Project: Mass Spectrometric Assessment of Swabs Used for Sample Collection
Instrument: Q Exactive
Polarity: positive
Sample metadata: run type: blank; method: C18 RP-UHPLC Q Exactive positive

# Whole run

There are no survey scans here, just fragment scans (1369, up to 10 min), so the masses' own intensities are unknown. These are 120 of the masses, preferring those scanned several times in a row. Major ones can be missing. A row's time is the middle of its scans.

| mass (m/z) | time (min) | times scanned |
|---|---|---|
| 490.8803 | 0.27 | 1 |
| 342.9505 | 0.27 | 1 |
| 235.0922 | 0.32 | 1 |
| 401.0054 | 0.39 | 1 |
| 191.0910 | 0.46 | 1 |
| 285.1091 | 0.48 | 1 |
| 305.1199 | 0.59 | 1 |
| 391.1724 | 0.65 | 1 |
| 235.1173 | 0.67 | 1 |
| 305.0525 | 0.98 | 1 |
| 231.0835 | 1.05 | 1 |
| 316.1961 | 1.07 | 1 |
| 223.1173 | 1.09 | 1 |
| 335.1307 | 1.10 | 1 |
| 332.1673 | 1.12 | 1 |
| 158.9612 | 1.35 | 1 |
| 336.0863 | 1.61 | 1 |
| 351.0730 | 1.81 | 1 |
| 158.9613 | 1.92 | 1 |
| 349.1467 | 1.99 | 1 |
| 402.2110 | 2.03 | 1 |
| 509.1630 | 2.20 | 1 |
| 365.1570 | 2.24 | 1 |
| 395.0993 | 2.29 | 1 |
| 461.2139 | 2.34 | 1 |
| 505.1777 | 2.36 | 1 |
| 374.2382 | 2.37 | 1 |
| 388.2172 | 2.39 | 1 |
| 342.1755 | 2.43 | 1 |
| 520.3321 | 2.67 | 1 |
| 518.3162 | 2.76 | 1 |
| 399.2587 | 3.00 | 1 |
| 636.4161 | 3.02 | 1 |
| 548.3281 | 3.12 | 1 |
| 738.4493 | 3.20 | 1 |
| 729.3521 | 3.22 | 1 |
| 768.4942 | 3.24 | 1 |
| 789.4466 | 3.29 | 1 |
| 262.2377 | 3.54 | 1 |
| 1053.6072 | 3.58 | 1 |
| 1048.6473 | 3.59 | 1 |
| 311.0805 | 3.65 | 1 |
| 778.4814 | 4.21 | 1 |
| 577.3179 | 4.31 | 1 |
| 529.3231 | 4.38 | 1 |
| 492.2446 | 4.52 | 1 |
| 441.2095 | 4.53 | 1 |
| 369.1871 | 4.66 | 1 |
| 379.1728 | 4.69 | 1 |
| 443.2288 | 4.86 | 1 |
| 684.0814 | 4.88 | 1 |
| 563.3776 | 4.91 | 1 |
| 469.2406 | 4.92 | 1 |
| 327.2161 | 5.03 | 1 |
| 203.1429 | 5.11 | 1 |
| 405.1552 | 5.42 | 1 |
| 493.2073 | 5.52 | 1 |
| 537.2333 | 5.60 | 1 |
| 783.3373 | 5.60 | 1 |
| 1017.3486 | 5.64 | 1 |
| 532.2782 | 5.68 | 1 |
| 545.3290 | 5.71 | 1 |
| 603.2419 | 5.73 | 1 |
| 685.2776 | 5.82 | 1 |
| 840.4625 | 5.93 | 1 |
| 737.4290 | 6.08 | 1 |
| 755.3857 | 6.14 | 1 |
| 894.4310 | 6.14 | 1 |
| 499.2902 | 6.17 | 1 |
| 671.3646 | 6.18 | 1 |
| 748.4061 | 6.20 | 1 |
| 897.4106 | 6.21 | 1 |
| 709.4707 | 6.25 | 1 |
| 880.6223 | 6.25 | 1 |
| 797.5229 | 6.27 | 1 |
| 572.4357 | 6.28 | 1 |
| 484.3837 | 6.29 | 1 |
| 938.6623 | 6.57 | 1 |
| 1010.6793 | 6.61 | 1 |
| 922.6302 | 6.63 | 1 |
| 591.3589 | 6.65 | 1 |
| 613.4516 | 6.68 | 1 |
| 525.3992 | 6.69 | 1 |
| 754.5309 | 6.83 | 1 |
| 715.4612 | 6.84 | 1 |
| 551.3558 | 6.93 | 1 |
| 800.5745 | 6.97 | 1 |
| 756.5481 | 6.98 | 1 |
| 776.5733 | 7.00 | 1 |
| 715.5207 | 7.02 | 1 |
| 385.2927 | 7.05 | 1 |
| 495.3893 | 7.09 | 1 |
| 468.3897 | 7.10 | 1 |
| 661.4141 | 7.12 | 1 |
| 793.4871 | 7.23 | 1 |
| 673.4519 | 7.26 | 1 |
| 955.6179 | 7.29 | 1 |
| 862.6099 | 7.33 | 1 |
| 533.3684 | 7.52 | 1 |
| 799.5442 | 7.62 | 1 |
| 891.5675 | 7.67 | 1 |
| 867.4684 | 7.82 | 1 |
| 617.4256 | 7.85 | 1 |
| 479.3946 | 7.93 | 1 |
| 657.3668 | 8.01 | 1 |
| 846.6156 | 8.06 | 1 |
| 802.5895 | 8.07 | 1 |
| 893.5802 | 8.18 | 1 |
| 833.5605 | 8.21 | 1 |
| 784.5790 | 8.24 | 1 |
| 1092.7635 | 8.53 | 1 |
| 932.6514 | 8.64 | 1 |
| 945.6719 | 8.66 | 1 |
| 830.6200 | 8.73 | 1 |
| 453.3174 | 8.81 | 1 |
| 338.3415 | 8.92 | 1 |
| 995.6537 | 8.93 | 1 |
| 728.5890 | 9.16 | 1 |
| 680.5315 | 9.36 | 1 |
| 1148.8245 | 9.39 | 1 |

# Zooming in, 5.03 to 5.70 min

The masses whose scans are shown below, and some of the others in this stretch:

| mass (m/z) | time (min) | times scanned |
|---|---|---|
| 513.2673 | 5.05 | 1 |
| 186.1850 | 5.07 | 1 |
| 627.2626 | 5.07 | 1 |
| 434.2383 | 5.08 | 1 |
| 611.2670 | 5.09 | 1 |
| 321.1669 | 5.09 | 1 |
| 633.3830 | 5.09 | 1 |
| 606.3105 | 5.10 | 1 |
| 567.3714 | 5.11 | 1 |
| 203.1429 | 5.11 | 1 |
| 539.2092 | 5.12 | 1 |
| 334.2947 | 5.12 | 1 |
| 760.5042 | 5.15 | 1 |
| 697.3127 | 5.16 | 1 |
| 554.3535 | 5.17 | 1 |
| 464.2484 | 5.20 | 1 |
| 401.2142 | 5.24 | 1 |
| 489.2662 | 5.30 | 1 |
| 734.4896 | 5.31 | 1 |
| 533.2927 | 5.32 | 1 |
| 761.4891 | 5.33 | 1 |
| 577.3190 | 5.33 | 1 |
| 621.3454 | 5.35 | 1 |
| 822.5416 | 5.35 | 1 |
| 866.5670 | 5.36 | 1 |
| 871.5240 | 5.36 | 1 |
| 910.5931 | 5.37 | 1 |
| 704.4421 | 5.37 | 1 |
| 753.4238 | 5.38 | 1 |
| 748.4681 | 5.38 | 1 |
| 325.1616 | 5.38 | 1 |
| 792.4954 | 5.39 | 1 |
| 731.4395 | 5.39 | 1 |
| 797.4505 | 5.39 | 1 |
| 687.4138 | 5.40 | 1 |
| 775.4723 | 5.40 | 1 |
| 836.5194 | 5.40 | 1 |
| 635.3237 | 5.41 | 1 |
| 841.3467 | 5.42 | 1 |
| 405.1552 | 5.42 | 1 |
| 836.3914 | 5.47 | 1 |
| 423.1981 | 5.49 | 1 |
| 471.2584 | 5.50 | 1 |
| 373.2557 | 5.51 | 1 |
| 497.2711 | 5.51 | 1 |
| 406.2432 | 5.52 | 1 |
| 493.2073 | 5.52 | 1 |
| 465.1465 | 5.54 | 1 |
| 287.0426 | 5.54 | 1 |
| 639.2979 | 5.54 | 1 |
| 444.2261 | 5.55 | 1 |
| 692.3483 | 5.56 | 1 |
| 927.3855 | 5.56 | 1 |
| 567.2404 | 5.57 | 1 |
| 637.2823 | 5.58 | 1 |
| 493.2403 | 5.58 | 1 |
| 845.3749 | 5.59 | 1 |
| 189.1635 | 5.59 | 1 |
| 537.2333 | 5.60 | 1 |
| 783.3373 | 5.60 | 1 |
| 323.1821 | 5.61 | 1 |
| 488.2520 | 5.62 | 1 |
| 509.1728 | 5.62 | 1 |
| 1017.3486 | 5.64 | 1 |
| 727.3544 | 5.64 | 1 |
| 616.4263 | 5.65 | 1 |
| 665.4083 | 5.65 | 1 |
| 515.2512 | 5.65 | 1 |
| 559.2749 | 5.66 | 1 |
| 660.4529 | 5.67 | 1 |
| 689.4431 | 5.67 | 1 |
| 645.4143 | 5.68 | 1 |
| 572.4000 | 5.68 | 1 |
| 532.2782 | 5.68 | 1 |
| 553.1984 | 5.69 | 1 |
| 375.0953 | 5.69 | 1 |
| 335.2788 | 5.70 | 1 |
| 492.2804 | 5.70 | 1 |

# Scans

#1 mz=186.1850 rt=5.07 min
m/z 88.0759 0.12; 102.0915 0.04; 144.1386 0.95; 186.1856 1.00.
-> C11H24NO+; most likely C11H23NO as [M+H]+. No structure assigned. Estimated probability 0.99. Likely class: Fatty Acyls.
Peak assignments: 88.0759 = C4H10NO+ (C7H14 lost); 102.0915 = C5H12NO+ (C6H12 lost); 144.1386 = C8H18NO+ (C3H6 lost); 186.1856 = C11H24NO+ (precursor)
Possible structures for C11H23NO [M+H]+ (probability): N-propyloctanamide, CCCCCCCC(=O)NCCC: 0.23; N-propan-2-yloctanamide, CCCCCCCC(=O)NC(C)C: 0.10; other: 0.67

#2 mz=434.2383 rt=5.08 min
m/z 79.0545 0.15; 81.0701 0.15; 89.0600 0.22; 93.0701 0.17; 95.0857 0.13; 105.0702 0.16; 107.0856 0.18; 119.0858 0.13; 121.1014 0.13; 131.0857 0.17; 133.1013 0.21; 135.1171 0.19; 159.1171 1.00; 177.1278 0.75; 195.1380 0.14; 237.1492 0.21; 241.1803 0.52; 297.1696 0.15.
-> C20H36NO9+; most likely C20H32O9 as [M+NH4]+. No structure assigned. Estimated probability 0.96.
Peak assignments: 79.0545 = C6H7+; 81.0701 = C6H9+; 89.0600 = C4H9O2+; 93.0701 = C7H9+; 95.0857 = C7H11+; 105.0702 = C8H9+; 107.0856 = C8H11+; 119.0858 = C9H11+; 121.1014 = C9H13+; 131.0857 = C10H11+; 135.1171 = C10H15+; 159.1171 = C12H15+; 177.1278 = C12H17O+; 195.1380 = C12H19O2+; 237.1492 = C14H21O3+; 241.1803 = C14H25O3+; 297.1696 = C16H25O5+

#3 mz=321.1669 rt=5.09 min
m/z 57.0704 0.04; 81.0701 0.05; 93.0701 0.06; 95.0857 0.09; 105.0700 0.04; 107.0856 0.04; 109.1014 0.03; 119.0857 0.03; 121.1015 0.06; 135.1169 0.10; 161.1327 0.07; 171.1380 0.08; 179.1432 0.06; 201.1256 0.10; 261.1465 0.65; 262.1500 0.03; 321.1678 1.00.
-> C16H26NaO5+; most likely C16H26O5 as [M+Na]+. No structure assigned. Estimated probability 0.93.
Peak assignments: 57.0704 = C4H9+; 81.0701 = C6H9+; 93.0701 = C7H9+; 95.0857 = C7H11+; 105.0700 = C8H9+; 107.0856 = C8H11+; 109.1014 = C8H13+; 119.0857 = C9H11+; 121.1015 = C9H13+; 135.1169 = C10H15+; 161.1327 = C12H17+; 171.1380 = C10H19O2+; 179.1432 = C12H19O+; 201.1256 = C12H18NaO+; 261.1465 = C14H22NaO3+ (C2H4O2 lost); 321.1678 = C16H26NaO5+ (precursor)

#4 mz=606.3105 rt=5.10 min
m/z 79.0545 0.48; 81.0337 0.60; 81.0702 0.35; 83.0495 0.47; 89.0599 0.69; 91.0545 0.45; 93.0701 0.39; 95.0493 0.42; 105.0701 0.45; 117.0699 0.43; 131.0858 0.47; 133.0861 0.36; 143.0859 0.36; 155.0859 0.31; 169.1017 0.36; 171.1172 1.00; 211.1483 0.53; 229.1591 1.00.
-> C28H48NO13+; most likely C28H44O13 as [M+NH4]+. No structure assigned. Estimated probability 0.97.
Peak assignments: 79.0545 = C6H7+; 81.0337 = C5H5O+; 81.0702 = C6H9+; 83.0495 = C5H7O+; 89.0599 = C4H9O2+; 91.0545 = C7H7+; 93.0701 = C7H9+; 95.0493 = C6H7O+; 105.0701 = C8H9+; 117.0699 = C9H9+; 131.0858 = C10H11+; 143.0859 = C11H11+; 155.0859 = C12H11+; 169.1017 = C13H13+; 171.1172 = C13H15+; 211.1483 = C16H19+; 229.1591 = C16H21O+

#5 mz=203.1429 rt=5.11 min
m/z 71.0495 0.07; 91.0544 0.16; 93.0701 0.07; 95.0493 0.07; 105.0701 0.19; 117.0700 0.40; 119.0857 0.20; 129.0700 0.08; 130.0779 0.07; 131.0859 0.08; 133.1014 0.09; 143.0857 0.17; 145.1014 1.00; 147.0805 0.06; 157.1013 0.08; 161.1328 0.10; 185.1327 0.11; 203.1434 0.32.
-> Ion formula C14H19O+; adduct and structure open. Estimated probability 1.00.
Peak assignments: 71.0495 = C4H7O+; 91.0544 = C7H7+; 93.0701 = C7H9+; 95.0493 = C6H7O+; 105.0701 = C8H9+ (C6H10O lost); 117.0700 = C9H9+ (C5H10O lost); 119.0857 = C9H11+ (C5H8O lost); 129.0700 = C10H9+ (C4H10O lost); 131.0859 = C10H11+ (C4H8O lost); 143.0857 = C11H11+ (C3H8O lost); 145.1014 = C11H13+ (C3H6O lost); 147.0805 = C10H11O+ (C4H8 lost); 157.1013 = C12H13+ (C2H6O lost); 161.1328 = C12H17+ (C2H2O lost); 185.1327 = C14H17+ (H2O lost); 203.1434 = C14H19O+ (precursor)

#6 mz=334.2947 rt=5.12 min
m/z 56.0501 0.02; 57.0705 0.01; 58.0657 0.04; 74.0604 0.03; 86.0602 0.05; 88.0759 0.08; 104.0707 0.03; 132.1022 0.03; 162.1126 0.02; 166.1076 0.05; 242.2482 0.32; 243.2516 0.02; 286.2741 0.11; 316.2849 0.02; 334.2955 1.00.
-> Ion formula C18H40NO4+; adduct and structure open. Estimated probability 0.99.
Peak assignments: 56.0501 = C3H6N+; 57.0705 = C4H9+; 58.0657 = C3H8N+; 74.0604 = C3H8NO+; 86.0602 = C4H8NO+; 88.0759 = C4H10NO+; 104.0707 = C4H10NO2+; 132.1022 = C6H14NO2+; 162.1126 = C7H16NO3+; 166.1076 = C6H16NO4+; 242.2482 = C15H32NO+ (C3H8O3 lost); 286.2741 = C17H36NO2+ (CH4O2 lost); 316.2849 = C18H38NO3+ (H2O lost); 334.2955 = C18H40NO4+ (precursor)

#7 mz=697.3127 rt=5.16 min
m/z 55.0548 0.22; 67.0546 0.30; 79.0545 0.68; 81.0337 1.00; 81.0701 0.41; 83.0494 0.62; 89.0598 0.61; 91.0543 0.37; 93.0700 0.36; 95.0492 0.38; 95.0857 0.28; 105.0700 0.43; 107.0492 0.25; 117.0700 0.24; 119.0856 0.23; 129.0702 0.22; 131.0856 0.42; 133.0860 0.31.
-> Tentative formulas, best first: C27H53O20+ 0.88. If right, neutral C27H52O20, [M+H]+. If C27H53O20+: assigned product ions: 131.0856 C10H11+, 129.0702 C10H9+, 119.0856 C9H11+, 117.0700 C9H9+, 107.0492 C7H7O+, 105.0700 C8H9+, 95.0857 C7H11+, 95.0492 C6H7O+, 93.0700 C7H9+, 91.0543 C7H7+, 89.0598 C4H9O2+, 83.0494 C5H7O+, 81.0701 C6H9+, 81.0337 C5H5O+, 79.0545 C6H7+, 67.0546 C5H7+, 55.0548 C4H7+. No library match.

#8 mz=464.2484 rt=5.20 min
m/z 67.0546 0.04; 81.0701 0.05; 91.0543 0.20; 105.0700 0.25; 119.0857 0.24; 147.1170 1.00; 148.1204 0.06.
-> C21H38NO10+; most likely C21H34O10 as [M+NH4]+. No structure assigned. Estimated probability 0.95. Likely class: Carboxylic acids and derivatives.
Peak assignments: 67.0546 = C5H7+; 81.0701 = C6H9+; 91.0543 = C7H7+; 105.0700 = C8H9+; 119.0857 = C9H11+; 147.1170 = C11H15+

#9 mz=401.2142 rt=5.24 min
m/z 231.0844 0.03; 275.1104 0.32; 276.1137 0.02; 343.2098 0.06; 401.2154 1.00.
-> C18H34NaO8+; most likely C18H34O8 as [M+Na]+. No structure assigned. Estimated probability 0.99. Likely class: Carboxylic acids and derivatives.
Peak assignments: 231.0844 = C8H16NaO6+; 275.1104 = C10H20NaO7+; 343.2098 = C16H32NaO6+ (C2H2O2 lost); 401.2154 = C18H34NaO8+ (precursor)
Possible structures for C18H34O8 [M+Na]+ (probability): CCCCCCCC(=O)OCCOCCOCCOCCOCC(=O)O: 0.48; CCCCC(CC)C(=O)OCCOCCOCCOCCOCC(=O)O: 0.25; other: 0.27

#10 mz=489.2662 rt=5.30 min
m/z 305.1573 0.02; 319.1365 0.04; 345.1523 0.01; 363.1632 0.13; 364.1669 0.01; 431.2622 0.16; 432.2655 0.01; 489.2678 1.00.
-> C22H42NaO10+; most likely C22H42O10 as [M+Na]+. No structure assigned. Estimated probability 0.99.
Peak assignments: 305.1573 = C12H26NaO7+; 319.1365 = C12H24NaO8+; 345.1523 = C14H26NaO8+; 489.2678 = C22H42NaO10+ (precursor)
Possible structures for C22H42O10 [M+Na]+ (probability): CCCCCCCC(=O)OCCOCCOCCOCCOCCOCCOCC(=O)O: 0.43; CCCCC(CC)C(=O)OCCOCCOCCOCCOCCOCCOCC(=O)O: 0.28; other: 0.29

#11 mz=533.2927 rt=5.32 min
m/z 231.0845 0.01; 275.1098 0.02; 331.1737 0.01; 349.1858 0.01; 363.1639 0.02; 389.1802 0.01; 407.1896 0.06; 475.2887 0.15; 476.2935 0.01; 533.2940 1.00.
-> C24H46NaO11+; most likely C24H46O11 as [M+Na]+. No structure assigned. Estimated probability 0.98.
Peak assignments: 231.0845 = C8H16NaO6+; 275.1098 = C10H20NaO7+; 389.1802 = C16H30NaO9+; 533.2940 = C24H46NaO11+ (precursor)
Possible structures for C24H46O11 [M+Na]+ (probability): CCCCCCCC(=O)OCCOCCOCCOCCOCCOCCOCCOCC(=O)O: 0.42; CCCCC(CC)C(=O)OCCOCCOCCOCCOCCOCCOCCOCC(=O)O: 0.28; other: 0.30

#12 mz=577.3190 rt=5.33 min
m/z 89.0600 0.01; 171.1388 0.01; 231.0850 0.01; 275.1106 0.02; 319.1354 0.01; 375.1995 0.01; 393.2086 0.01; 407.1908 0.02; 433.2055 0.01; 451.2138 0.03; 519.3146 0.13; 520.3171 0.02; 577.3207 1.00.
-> C26H50NaO12+; most likely C26H50O12 as [M+Na]+. No structure assigned. Estimated probability 0.99. Likely class: Carboxylic acids and derivatives.
Peak assignments: 89.0600 = C4H9O2+; 171.1388 = C10H19O2+; 231.0850 = C8H16NaO6+; 275.1106 = C10H20NaO7+; 319.1354 = C12H24NaO8+; 393.2086 = C16H34NaO9+; 433.2055 = C18H34NaO10+; 451.2138 = C18H36NaO11+; 577.3207 = C26H50NaO12+ (precursor)
Possible structures for C26H50O12 [M+Na]+ (probability): CCCCCCCC(=O)OCCOCCOCCOCCOCCOCCOCCOCCOCC(=O)O: 0.34; CCCCC(CC)C(=O)OCCOCCOCCOCCOCCOCCOCCOCCOCC(=O)O: 0.28; other: 0.38

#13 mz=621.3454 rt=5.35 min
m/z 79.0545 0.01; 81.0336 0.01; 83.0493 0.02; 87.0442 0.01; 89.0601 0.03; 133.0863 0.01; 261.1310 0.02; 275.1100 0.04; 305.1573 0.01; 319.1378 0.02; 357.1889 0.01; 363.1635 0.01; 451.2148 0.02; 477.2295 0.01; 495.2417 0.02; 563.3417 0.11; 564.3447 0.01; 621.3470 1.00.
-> C28H54NaO13+; most likely C28H54O13 as [M+Na]+. No structure assigned. Estimated probability 0.97.
Peak assignments: 79.0545 = C6H7+; 81.0336 = C5H5O+; 83.0493 = C5H7O+; 87.0442 = C4H7O2+; 89.0601 = C4H9O2+; 261.1310 = C10H22NaO6+; 275.1100 = C10H20NaO7+; 305.1573 = C12H26NaO7+; 357.1889 = C16H30NaO7+; 451.2148 = C18H36NaO11+; 477.2295 = C20H38NaO11+; 621.3470 = C28H54NaO13+ (precursor)
Possible structures for C28H54O13 [M+Na]+ (probability): CCCCCCCC(=O)OCCOCCOCCOCCOCCOCCOCCOCCOCCOCC(=O)O: 0.28; CCCCC(CC)C(=O)OCCOCCOCCOCCOCCOCCOCCOCCOCCOCC(=O)O: 0.18; other: 0.54

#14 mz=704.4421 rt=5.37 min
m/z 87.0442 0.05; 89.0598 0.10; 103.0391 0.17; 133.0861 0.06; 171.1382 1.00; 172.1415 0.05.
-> Tentatively CCCCCCCC(=O)OCCOCCOCCOCCOCCOCCOCCOCCOCCOCCOCCOCC(=O)O (C32H62O15, [M+NH4]+). Estimated probability 0.54. Likely class: Carboxylic acids and derivatives.
Peak assignments: 87.0442 = C4H7O2+; 89.0598 = C4H9O2+; 103.0391 = C4H7O3+; 171.1382 = C10H19O2+
Possible structures for C32H62O15 [M+NH4]+ (probability): CCCCCCCC(=O)OCCOCCOCCOCCOCCOCCOCCOCCOCCOCCOCCOCC(=O)O: 0.54; CCCCCCCC(=O)OCCOC(=O)COCCOCCOCCOCCOCCOCCOCCOCCOCCOCCO (in silico): 0.03; other: 0.43

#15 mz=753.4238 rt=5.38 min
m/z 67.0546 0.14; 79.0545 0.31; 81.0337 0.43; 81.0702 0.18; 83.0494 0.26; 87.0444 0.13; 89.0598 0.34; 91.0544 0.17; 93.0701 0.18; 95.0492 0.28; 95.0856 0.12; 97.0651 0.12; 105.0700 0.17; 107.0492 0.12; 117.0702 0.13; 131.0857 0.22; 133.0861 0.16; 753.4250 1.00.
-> C34H66NaO16+; most likely C34H66O16 as [M+Na]+. No structure assigned. Another ion of the same compound would help confirm this. Estimated probability 0.89.
Peak assignments: 67.0546 = C5H7+; 79.0545 = C6H7+; 81.0337 = C5H5O+; 81.0702 = C6H9+; 83.0494 = C5H7O+; 87.0444 = C4H7O2+; 89.0598 = C4H9O2+; 91.0544 = C7H7+; 93.0701 = C7H9+; 95.0492 = C6H7O+; 95.0856 = C7H11+; 97.0651 = C6H9O+; 105.0700 = C8H9+; 107.0492 = C7H7O+; 117.0702 = C9H9+; 131.0857 = C10H11+; 753.4250 = C34H66NaO16+ (precursor)

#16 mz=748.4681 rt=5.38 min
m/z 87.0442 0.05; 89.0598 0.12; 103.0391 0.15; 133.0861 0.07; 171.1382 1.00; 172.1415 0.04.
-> Appears at about the same time as scan 15, and together they fit one molecule, C34H66O16, as [M+Na]+ there and [M+NH4]+ here. So this ion is probably C34H70NO16+.
Peak assignments: 87.0442 = C4H7O2+; 89.0598 = C4H9O2+; 103.0391 = C4H7O3+; 171.1382 = C10H19O2+
Possible structures for C34H66O16 [M+NH4]+ (probability): CCCCCCCC(=O)OCCOCCOCCOCCOCCOCCOCCOCCOCCOCCOCCOCCOCC(=O)O: 0.46; other: 0.54

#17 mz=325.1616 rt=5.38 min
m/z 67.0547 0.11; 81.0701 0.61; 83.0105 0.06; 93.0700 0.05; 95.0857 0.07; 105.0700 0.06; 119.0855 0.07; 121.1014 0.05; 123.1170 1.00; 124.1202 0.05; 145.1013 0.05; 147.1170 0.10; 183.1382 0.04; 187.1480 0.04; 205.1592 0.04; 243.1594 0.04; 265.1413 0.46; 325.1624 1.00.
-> C15H26NaO6+; most likely C15H26O6 as [M+Na]+. No structure assigned. Estimated probability 0.97. Likely class: Carboxylic acids and derivatives.
Peak assignments: 67.0547 = C5H7+; 81.0701 = C6H9+; 83.0105 = C2H4NaO2+; 93.0700 = C7H9+; 95.0857 = C7H11+; 105.0700 = C8H9+; 119.0855 = C9H11+; 121.1014 = C9H13+; 123.1170 = C9H15+; 145.1013 = C11H13+; 147.1170 = C11H15+; 183.1382 = C11H19O2+; 187.1480 = C14H19+; 205.1592 = C14H21O+; 243.1594 = C13H23O4+ (C2H3NaO2 lost); 265.1413 = C13H22NaO4+ (C2H4O2 lost); 325.1624 = C15H26NaO6+ (precursor)
Possible structures for C15H26O6 [M+Na]+ (probability): (3,6-diacetyloxy-2,4-dimethylheptyl) acetate, CC(=O)OCC(C)C(OC(C)=O)C(C)CC(C)OC(C)=O: 0.05; [(3R,4S,6R)-4,6-diacetyloxy-7-methyloctan-3-yl] acetate, CCC(OC(C)=O)C(CC(OC(C)=O)C(C)C)OC(C)=O: 0.04; CCCCCC(OC(C)=O)C(CCOC(C)=O)OC(C)=O (in silico): 0.03; other: 0.88

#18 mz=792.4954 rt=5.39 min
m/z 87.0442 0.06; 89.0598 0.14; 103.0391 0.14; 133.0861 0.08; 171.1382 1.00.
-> C36H74NO17+; most likely C36H70O17 as [M+NH4]+. No structure assigned. Estimated probability 0.95. Likely class: Carboxylic acids and derivatives.
Peak assignments: 87.0442 = C4H7O2+; 89.0598 = C4H9O2+; 103.0391 = C4H7O3+; 171.1382 = C10H19O2+

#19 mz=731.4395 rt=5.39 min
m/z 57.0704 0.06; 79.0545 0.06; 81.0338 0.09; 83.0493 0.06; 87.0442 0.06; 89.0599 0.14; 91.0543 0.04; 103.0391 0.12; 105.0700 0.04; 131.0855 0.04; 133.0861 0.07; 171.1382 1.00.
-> Appears at about the same time as scan 15, and together they fit one molecule, C34H66O16, as [M+Na]+ there and [M+H]+ here. The ion is then C34H67O16+.
Peak assignments: 57.0704 = C4H9+; 79.0545 = C6H7+; 81.0338 = C5H5O+; 83.0493 = C5H7O+; 87.0442 = C4H7O2+; 89.0599 = C4H9O2+; 91.0543 = C7H7+; 103.0391 = C4H7O3+; 105.0700 = C8H9+; 131.0855 = C10H11+; 171.1382 = C10H19O2+

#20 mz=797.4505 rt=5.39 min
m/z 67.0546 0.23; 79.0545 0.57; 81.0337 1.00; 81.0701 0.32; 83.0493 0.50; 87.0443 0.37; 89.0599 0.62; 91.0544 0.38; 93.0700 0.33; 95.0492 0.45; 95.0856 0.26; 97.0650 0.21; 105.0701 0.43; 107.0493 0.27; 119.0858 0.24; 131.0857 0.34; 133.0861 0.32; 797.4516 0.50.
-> Appears at about the same time as scan 18, and the two masses fit one molecule, C36H70O17, as [M+NH4]+ there and [M+Na]+ here. So this ion is probably C36H70NaO17+.
Peak assignments: 67.0546 = C5H7+; 79.0545 = C6H7+; 81.0337 = C5H5O+; 81.0701 = C6H9+; 83.0493 = C5H7O+; 87.0443 = C4H7O2+; 89.0599 = C4H9O2+; 91.0544 = C7H7+; 93.0700 = C7H9+; 95.0492 = C6H7O+; 95.0856 = C7H11+; 97.0650 = C6H9O+; 105.0701 = C8H9+; 107.0493 = C7H7O+; 119.0858 = C9H11+; 131.0857 = C10H11+; 797.4516 = C36H70NaO17+ (precursor)

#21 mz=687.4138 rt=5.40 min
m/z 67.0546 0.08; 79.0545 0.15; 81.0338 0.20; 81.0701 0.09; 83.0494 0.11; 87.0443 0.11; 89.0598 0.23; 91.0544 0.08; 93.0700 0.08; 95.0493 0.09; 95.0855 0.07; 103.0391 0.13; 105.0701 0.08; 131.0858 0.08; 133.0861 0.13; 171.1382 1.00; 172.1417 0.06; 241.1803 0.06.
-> Appears at about the same time as scan 14, and the two masses fit one molecule, C32H62O15, as [M+NH4]+ there and [M+H]+ here. That would make the ion C32H63O15+.
Peak assignments: 67.0546 = C5H7+; 79.0545 = C6H7+; 81.0338 = C5H5O+; 81.0701 = C6H9+; 83.0494 = C5H7O+; 87.0443 = C4H7O2+; 89.0598 = C4H9O2+; 91.0544 = C7H7+; 93.0700 = C7H9+; 95.0493 = C6H7O+; 95.0855 = C7H11+; 103.0391 = C4H7O3+; 105.0701 = C8H9+; 131.0858 = C10H11+; 171.1382 = C10H19O2+; 241.1803 = C14H25O3+
Possible structures for C32H62O15 [M+H]+ (probability): CCCCC(CC)C(=O)OCCOCCOCCOCCOCCOCCOCCOCCOCCOCCOCCOCC(=O)O: 0.18; CCCCCCCC(=O)OCCOCCOCCOCCOCCOCCOCCOCCOCCOCCOCCOCC(=O)O: 0.09; other: 0.73

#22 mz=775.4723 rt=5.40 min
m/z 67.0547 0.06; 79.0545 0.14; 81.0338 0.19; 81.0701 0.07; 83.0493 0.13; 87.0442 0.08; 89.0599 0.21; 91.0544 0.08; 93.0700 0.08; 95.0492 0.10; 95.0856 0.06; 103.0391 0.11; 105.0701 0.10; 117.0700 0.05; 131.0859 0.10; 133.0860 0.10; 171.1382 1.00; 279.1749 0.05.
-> Elutes with scan 18, and together they fit one molecule, C36H70O17, as [M+NH4]+ there and [M+H]+ here. That would make the ion C36H71O17+.
Peak assignments: 67.0547 = C5H7+; 79.0545 = C6H7+; 81.0338 = C5H5O+; 81.0701 = C6H9+; 83.0493 = C5H7O+; 87.0442 = C4H7O2+; 89.0599 = C4H9O2+; 91.0544 = C7H7+; 93.0700 = C7H9+; 95.0492 = C6H7O+; 95.0856 = C7H11+; 103.0391 = C4H7O3+; 105.0701 = C8H9+; 117.0700 = C9H9+; 131.0859 = C10H11+; 171.1382 = C10H19O2+; 279.1749 = C20H23O+

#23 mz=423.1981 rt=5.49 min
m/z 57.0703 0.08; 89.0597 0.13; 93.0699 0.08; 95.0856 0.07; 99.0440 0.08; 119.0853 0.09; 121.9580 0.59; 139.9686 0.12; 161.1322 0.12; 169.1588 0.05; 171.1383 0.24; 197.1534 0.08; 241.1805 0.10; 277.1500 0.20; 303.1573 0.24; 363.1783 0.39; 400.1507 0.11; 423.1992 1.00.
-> C20H32NaO8+; most likely C20H32O8 as [M+Na]+. No structure assigned. Estimated probability 0.96.
Peak assignments: 57.0703 = C4H9+; 89.0597 = C4H9O2+; 93.0699 = C7H9+; 95.0856 = C7H11+; 99.0440 = C5H7O2+; 119.0853 = C9H11+; 161.1322 = C12H17+; 169.1588 = C11H21O+; 171.1383 = C10H19O2+; 197.1534 = C12H21O2+; 241.1805 = C14H25O3+; 303.1573 = C16H24NaO4+; 363.1783 = C18H28NaO6+ (C2H4O2 lost)

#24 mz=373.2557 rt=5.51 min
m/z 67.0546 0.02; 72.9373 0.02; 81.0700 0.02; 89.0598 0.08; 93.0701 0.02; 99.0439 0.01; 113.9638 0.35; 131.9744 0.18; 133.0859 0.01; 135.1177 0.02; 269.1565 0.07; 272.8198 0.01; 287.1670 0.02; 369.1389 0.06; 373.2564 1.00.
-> By mass alone: 135.1177 C10H15+, 89.0598 C4H9O2+, 81.0700 C6H9+, 67.0546 C5H7+. No formula scored well. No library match.

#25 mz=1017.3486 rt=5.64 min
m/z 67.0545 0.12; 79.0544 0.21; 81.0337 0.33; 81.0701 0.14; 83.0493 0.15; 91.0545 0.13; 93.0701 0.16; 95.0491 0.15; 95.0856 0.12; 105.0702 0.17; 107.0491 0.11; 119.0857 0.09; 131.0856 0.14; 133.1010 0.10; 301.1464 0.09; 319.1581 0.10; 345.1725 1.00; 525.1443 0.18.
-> By mass alone: 131.0856 C10H11+, 119.0857 C9H11+, 105.0702 C8H9+, 95.0856 C7H11+, 93.0701 C7H9+, 91.0545 C7H7+, 81.0701 C6H9+, 79.0544 C6H7+, 67.0545 C5H7+. No formula scored well. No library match.

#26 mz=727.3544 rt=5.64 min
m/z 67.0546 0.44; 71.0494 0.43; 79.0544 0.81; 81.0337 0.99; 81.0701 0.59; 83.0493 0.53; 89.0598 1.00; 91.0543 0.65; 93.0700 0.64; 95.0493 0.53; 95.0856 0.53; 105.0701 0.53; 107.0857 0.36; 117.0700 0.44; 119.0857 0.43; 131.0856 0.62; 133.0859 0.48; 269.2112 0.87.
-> By mass alone: 131.0856 C10H11+, 119.0857 C9H11+, 117.0700 C9H9+, 107.0857 C8H11+, 105.0701 C8H9+, 95.0856 C7H11+, 93.0700 C7H9+, 91.0543 C7H7+, 89.0598 C4H9O2+, 81.0701 C6H9+, 79.0544 C6H7+, 71.0494 C4H7O+, 67.0546 C5H7+. Tentative formulas, best first: C36H55O15+ 0.44. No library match.

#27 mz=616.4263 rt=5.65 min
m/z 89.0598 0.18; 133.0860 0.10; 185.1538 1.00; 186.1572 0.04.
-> Tentatively CCCCCCCCC(=O)OCCOCCOCCOCCOCCOCCOCCOCCOCCOCCO (C29H58O12, [M+NH4]+). Estimated probability 0.63.
Peak assignments: 89.0598 = C4H9O2+; 185.1538 = C11H21O2+
Possible structures for C29H58O12 [M+NH4]+ (probability): CCCCCCCCC(=O)OCCOCCOCCOCCOCCOCCOCCOCCOCCOCCO: 0.63; other: 0.37

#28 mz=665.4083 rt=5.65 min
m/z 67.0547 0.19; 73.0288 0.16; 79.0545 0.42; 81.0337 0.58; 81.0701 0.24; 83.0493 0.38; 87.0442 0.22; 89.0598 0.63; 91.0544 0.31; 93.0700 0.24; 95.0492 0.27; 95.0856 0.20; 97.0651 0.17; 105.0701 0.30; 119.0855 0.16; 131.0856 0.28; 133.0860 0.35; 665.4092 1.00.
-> Tentatively CCCCCCCCC(=O)OCCOCCOCCOCCOCCOCCOCCOCCOCCOCCOCCO (C31H62O13, [M+Na]+). Another ion of the same compound would help confirm this. Estimated probability 0.58.
Peak assignments: 67.0547 = C5H7+; 73.0288 = C3H5O2+; 79.0545 = C6H7+; 81.0337 = C5H5O+; 81.0701 = C6H9+; 83.0493 = C5H7O+; 87.0442 = C4H7O2+; 89.0598 = C4H9O2+; 91.0544 = C7H7+; 93.0700 = C7H9+; 95.0492 = C6H7O+; 95.0856 = C7H11+; 97.0651 = C6H9O+; 105.0701 = C8H9+; 119.0855 = C9H11+; 131.0856 = C10H11+; 665.4092 = C31H62NaO13+ (precursor)

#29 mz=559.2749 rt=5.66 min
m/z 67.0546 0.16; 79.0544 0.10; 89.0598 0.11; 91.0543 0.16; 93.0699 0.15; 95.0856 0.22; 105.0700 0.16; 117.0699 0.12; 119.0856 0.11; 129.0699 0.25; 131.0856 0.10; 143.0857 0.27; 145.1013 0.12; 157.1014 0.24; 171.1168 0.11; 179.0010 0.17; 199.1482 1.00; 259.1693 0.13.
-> Ion formula probably C27H43O12+. Estimated probability 0.70.
Peak assignments: 67.0546 = C5H7+; 79.0544 = C6H7+; 89.0598 = C4H9O2+; 91.0543 = C7H7+; 93.0699 = C7H9+; 95.0856 = C7H11+; 105.0700 = C8H9+; 117.0699 = C9H9+; 119.0856 = C9H11+; 129.0699 = C10H9+; 131.0856 = C10H11+; 143.0857 = C11H11+; 145.1013 = C11H13+; 157.1014 = C12H13+; 171.1168 = C13H15+; 199.1482 = C15H19+; 259.1693 = C17H23O2+

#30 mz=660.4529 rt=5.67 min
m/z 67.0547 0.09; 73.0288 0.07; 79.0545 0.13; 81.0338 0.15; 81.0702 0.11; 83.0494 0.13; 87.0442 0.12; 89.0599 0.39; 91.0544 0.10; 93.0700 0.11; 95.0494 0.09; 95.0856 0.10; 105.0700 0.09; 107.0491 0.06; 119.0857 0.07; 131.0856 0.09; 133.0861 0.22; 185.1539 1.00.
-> Comes out with scan 28, and together they fit one molecule, C31H62O13, as [M+Na]+ there and [M+NH4]+ here. Tentatively CCCCCCCCC(=O)OCCOCCOCCOCCOCCOCCOCCOCCOCCOCCOCCO (C31H62O13, [M+NH4]+). Estimated probability 0.61. Likely class: Fatty Acyls. This scan alone may not settle the call.
Peak assignments: 67.0547 = C5H7+; 73.0288 = C3H5O2+; 79.0545 = C6H7+; 81.0338 = C5H5O+; 81.0702 = C6H9+; 83.0494 = C5H7O+; 87.0442 = C4H7O2+; 89.0599 = C4H9O2+; 91.0544 = C7H7+; 93.0700 = C7H9+; 95.0494 = C6H7O+; 95.0856 = C7H11+; 105.0700 = C8H9+; 107.0491 = C7H7O+; 119.0857 = C9H11+; 131.0856 = C10H11+; 185.1539 = C11H21O2+
Possible structures for C31H62O13 [M+NH4]+ (probability): CCCCCCCCC(=O)OCCOCCOCCOCCOCCOCCOCCOCCOCCOCCOCCO: 0.61; other: 0.39

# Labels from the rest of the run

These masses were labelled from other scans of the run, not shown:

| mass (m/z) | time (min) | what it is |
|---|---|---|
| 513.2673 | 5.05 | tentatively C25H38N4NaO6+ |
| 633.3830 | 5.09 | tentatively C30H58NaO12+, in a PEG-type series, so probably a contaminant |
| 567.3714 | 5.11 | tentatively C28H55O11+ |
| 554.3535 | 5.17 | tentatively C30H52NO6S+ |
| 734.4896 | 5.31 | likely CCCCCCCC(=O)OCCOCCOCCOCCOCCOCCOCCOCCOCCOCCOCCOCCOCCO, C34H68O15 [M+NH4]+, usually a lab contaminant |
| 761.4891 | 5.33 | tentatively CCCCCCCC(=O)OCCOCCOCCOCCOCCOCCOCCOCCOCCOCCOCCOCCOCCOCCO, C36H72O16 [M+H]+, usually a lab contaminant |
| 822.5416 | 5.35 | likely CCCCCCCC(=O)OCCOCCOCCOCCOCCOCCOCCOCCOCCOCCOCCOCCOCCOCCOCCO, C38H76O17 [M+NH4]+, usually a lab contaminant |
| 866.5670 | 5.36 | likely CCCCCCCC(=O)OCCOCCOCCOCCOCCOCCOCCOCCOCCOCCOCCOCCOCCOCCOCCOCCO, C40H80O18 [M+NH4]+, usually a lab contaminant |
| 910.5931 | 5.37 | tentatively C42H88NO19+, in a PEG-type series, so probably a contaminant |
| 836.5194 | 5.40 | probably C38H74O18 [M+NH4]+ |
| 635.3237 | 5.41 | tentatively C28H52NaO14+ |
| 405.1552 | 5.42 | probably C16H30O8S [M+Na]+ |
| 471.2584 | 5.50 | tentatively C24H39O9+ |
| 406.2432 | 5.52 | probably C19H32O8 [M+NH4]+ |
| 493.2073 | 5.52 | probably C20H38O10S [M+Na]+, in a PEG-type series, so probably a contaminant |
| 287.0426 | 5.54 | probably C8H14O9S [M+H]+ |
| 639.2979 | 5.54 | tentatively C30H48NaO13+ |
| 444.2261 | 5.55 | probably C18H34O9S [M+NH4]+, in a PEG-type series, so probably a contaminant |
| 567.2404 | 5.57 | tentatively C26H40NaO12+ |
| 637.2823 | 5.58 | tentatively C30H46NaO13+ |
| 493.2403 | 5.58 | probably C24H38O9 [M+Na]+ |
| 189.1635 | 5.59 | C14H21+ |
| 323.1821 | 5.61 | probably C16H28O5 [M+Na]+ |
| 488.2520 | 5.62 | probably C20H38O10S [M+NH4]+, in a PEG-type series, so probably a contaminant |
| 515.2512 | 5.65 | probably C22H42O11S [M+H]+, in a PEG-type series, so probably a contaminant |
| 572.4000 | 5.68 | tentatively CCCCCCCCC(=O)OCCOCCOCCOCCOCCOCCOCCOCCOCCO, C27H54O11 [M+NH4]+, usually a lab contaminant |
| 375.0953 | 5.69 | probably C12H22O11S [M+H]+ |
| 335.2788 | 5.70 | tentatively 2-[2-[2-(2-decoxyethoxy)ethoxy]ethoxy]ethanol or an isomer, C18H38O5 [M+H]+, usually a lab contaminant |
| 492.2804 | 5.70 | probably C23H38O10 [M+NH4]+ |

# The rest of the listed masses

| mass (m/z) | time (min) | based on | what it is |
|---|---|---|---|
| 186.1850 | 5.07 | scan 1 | probably C11H23NO [M+H]+ |
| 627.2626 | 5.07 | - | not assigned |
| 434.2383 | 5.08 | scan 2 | probably C20H32O9 [M+NH4]+ |
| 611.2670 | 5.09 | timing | probably [M+Na]+ of the molecule that gives 606.3105 (C28H44O13) |
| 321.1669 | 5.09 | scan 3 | probably C16H26O5 [M+Na]+ |
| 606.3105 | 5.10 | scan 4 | probably C28H44O13 [M+NH4]+ |
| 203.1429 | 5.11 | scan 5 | C14H19O+ |
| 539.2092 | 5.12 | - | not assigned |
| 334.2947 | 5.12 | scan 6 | C18H40NO4+ |
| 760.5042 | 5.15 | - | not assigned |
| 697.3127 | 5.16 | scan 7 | not assigned |
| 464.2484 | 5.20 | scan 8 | probably C21H34O10 [M+NH4]+ |
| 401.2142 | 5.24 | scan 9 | probably C18H34O8 [M+Na]+ |
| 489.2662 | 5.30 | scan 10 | probably C22H42O10 [M+Na]+ |
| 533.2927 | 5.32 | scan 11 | probably C24H46O11 [M+Na]+ |
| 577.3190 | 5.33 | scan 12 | probably C26H50O12 [M+Na]+ |
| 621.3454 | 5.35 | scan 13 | probably C28H54O13 [M+Na]+ |
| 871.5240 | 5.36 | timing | probably [M+Na]+ of the molecule that gives 866.5670 (C40H80O18), usually a lab contaminant |
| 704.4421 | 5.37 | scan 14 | tentatively CCCCCCCC(=O)OCCOCCOCCOCCOCCOCCOCCOCCOCCOCCOCCOCC(=O)O, C32H62O15 [M+NH4]+, usually a lab contaminant |
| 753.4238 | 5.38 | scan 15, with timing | probably [M+Na]+ of the molecule that gives 748.4681 (C34H66O16) |
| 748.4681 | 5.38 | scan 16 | probably C34H66O16 [M+NH4]+ |
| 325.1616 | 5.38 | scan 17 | probably C15H26O6 [M+Na]+ |
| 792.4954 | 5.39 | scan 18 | probably C36H70O17 [M+NH4]+ |
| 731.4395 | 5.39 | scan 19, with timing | probably [M+H]+ of the molecule that gives 748.4681 (C34H66O16) |
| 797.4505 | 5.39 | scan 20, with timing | probably [M+Na]+ of the molecule that gives 792.4954 (C36H70O17) |
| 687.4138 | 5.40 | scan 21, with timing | probably [M+H]+ of the molecule that gives 704.4421 (C32H62O15), usually a lab contaminant |
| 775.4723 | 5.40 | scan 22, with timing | probably [M+H]+ of the molecule that gives 792.4954 (C36H70O17) |
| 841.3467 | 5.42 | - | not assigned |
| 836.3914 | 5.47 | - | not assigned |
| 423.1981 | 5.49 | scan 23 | probably C20H32O8 [M+Na]+ |
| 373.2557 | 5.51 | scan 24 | not assigned |
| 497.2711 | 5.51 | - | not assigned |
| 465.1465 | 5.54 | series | probably an ethoxylated polymer, one of a series 44.026 Da apart in neutral mass |
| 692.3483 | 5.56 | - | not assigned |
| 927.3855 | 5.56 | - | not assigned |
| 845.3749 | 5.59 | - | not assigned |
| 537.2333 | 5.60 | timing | probably [M+Na]+ of the molecule that gives 515.2512 (C22H42O11S), in a PEG-type series, so probably a contaminant |
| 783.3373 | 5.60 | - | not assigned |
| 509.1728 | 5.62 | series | probably an ethoxylated polymer, one of a series 44.026 Da apart in neutral mass |
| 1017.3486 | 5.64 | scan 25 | not assigned |
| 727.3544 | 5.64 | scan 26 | not assigned |
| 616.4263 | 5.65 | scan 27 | tentatively CCCCCCCCC(=O)OCCOCCOCCOCCOCCOCCOCCOCCOCCOCCO, C29H58O12 [M+NH4]+, usually a lab contaminant |
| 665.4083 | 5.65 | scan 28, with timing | probably [M+Na]+ of the molecule that gives 660.4529 (C31H62O13), usually a lab contaminant |
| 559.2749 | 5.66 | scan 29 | tentatively C27H43O12+, in a PEG-type series, so probably a contaminant |
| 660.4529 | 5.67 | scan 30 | tentatively CCCCCCCCC(=O)OCCOCCOCCOCCOCCOCCOCCOCCOCCOCCOCCO, C31H62O13 [M+NH4]+, usually a lab contaminant |
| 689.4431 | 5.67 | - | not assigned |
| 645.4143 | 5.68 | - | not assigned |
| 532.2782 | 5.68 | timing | probably [M+NH4]+ of the molecule that gives 515.2512 (C22H42O11S), in a PEG-type series, so probably a contaminant |
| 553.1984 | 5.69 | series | probably an ethoxylated polymer, one of a series 44.026 Da apart in neutral mass |

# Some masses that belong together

- At 5.10 min, 2 masses probably come from one molecule, C28H44O13: 606.3105 [M+NH4]+ and 611.2670 [M+Na]+.
- At 5.36 min, 2 masses probably come from one molecule, likely CCCCCCCC(=O)OCCOCCOCCOCCOCCOCCOCCOCCOCCOCCOCCOCCOCCOCCOCCOCCO (C40H80O18), usually a lab contaminant: 866.5670 [M+NH4]+ and 871.5240 [M+Na]+.
- At 5.37 min, 2 masses probably come from one molecule, tentatively CCCCCCCC(=O)OCCOCCOCCOCCOCCOCCOCCOCCOCCOCCOCCOCC(=O)O (C32H62O15), usually a lab contaminant: 704.4421 [M+NH4]+ and 687.4138 [M+H]+.
- At 5.38 min, 3 masses probably come from one molecule, C34H66O16: 748.4681 [M+NH4]+, 731.4395 [M+H]+ and 753.4238 [M+Na]+.
- At 5.39 min, 3 masses probably come from one molecule, C36H70O17: 792.4954 [M+NH4]+, 775.4723 [M+H]+ and 797.4505 [M+Na]+.
- At 5.65 min, 3 masses probably come from one molecule, C22H42O11S, in a PEG-type series, so probably a contaminant: 515.2512 [M+H]+, 537.2333 [M+Na]+ and 532.2782 [M+NH4]+.
- At 5.67 min, 2 masses probably come from one molecule, tentatively CCCCCCCCC(=O)OCCOCCOCCOCCOCCOCCOCCOCCOCCOCCOCCO (C31H62O13), usually a lab contaminant: 660.4529 [M+NH4]+ and 665.4083 [M+Na]+.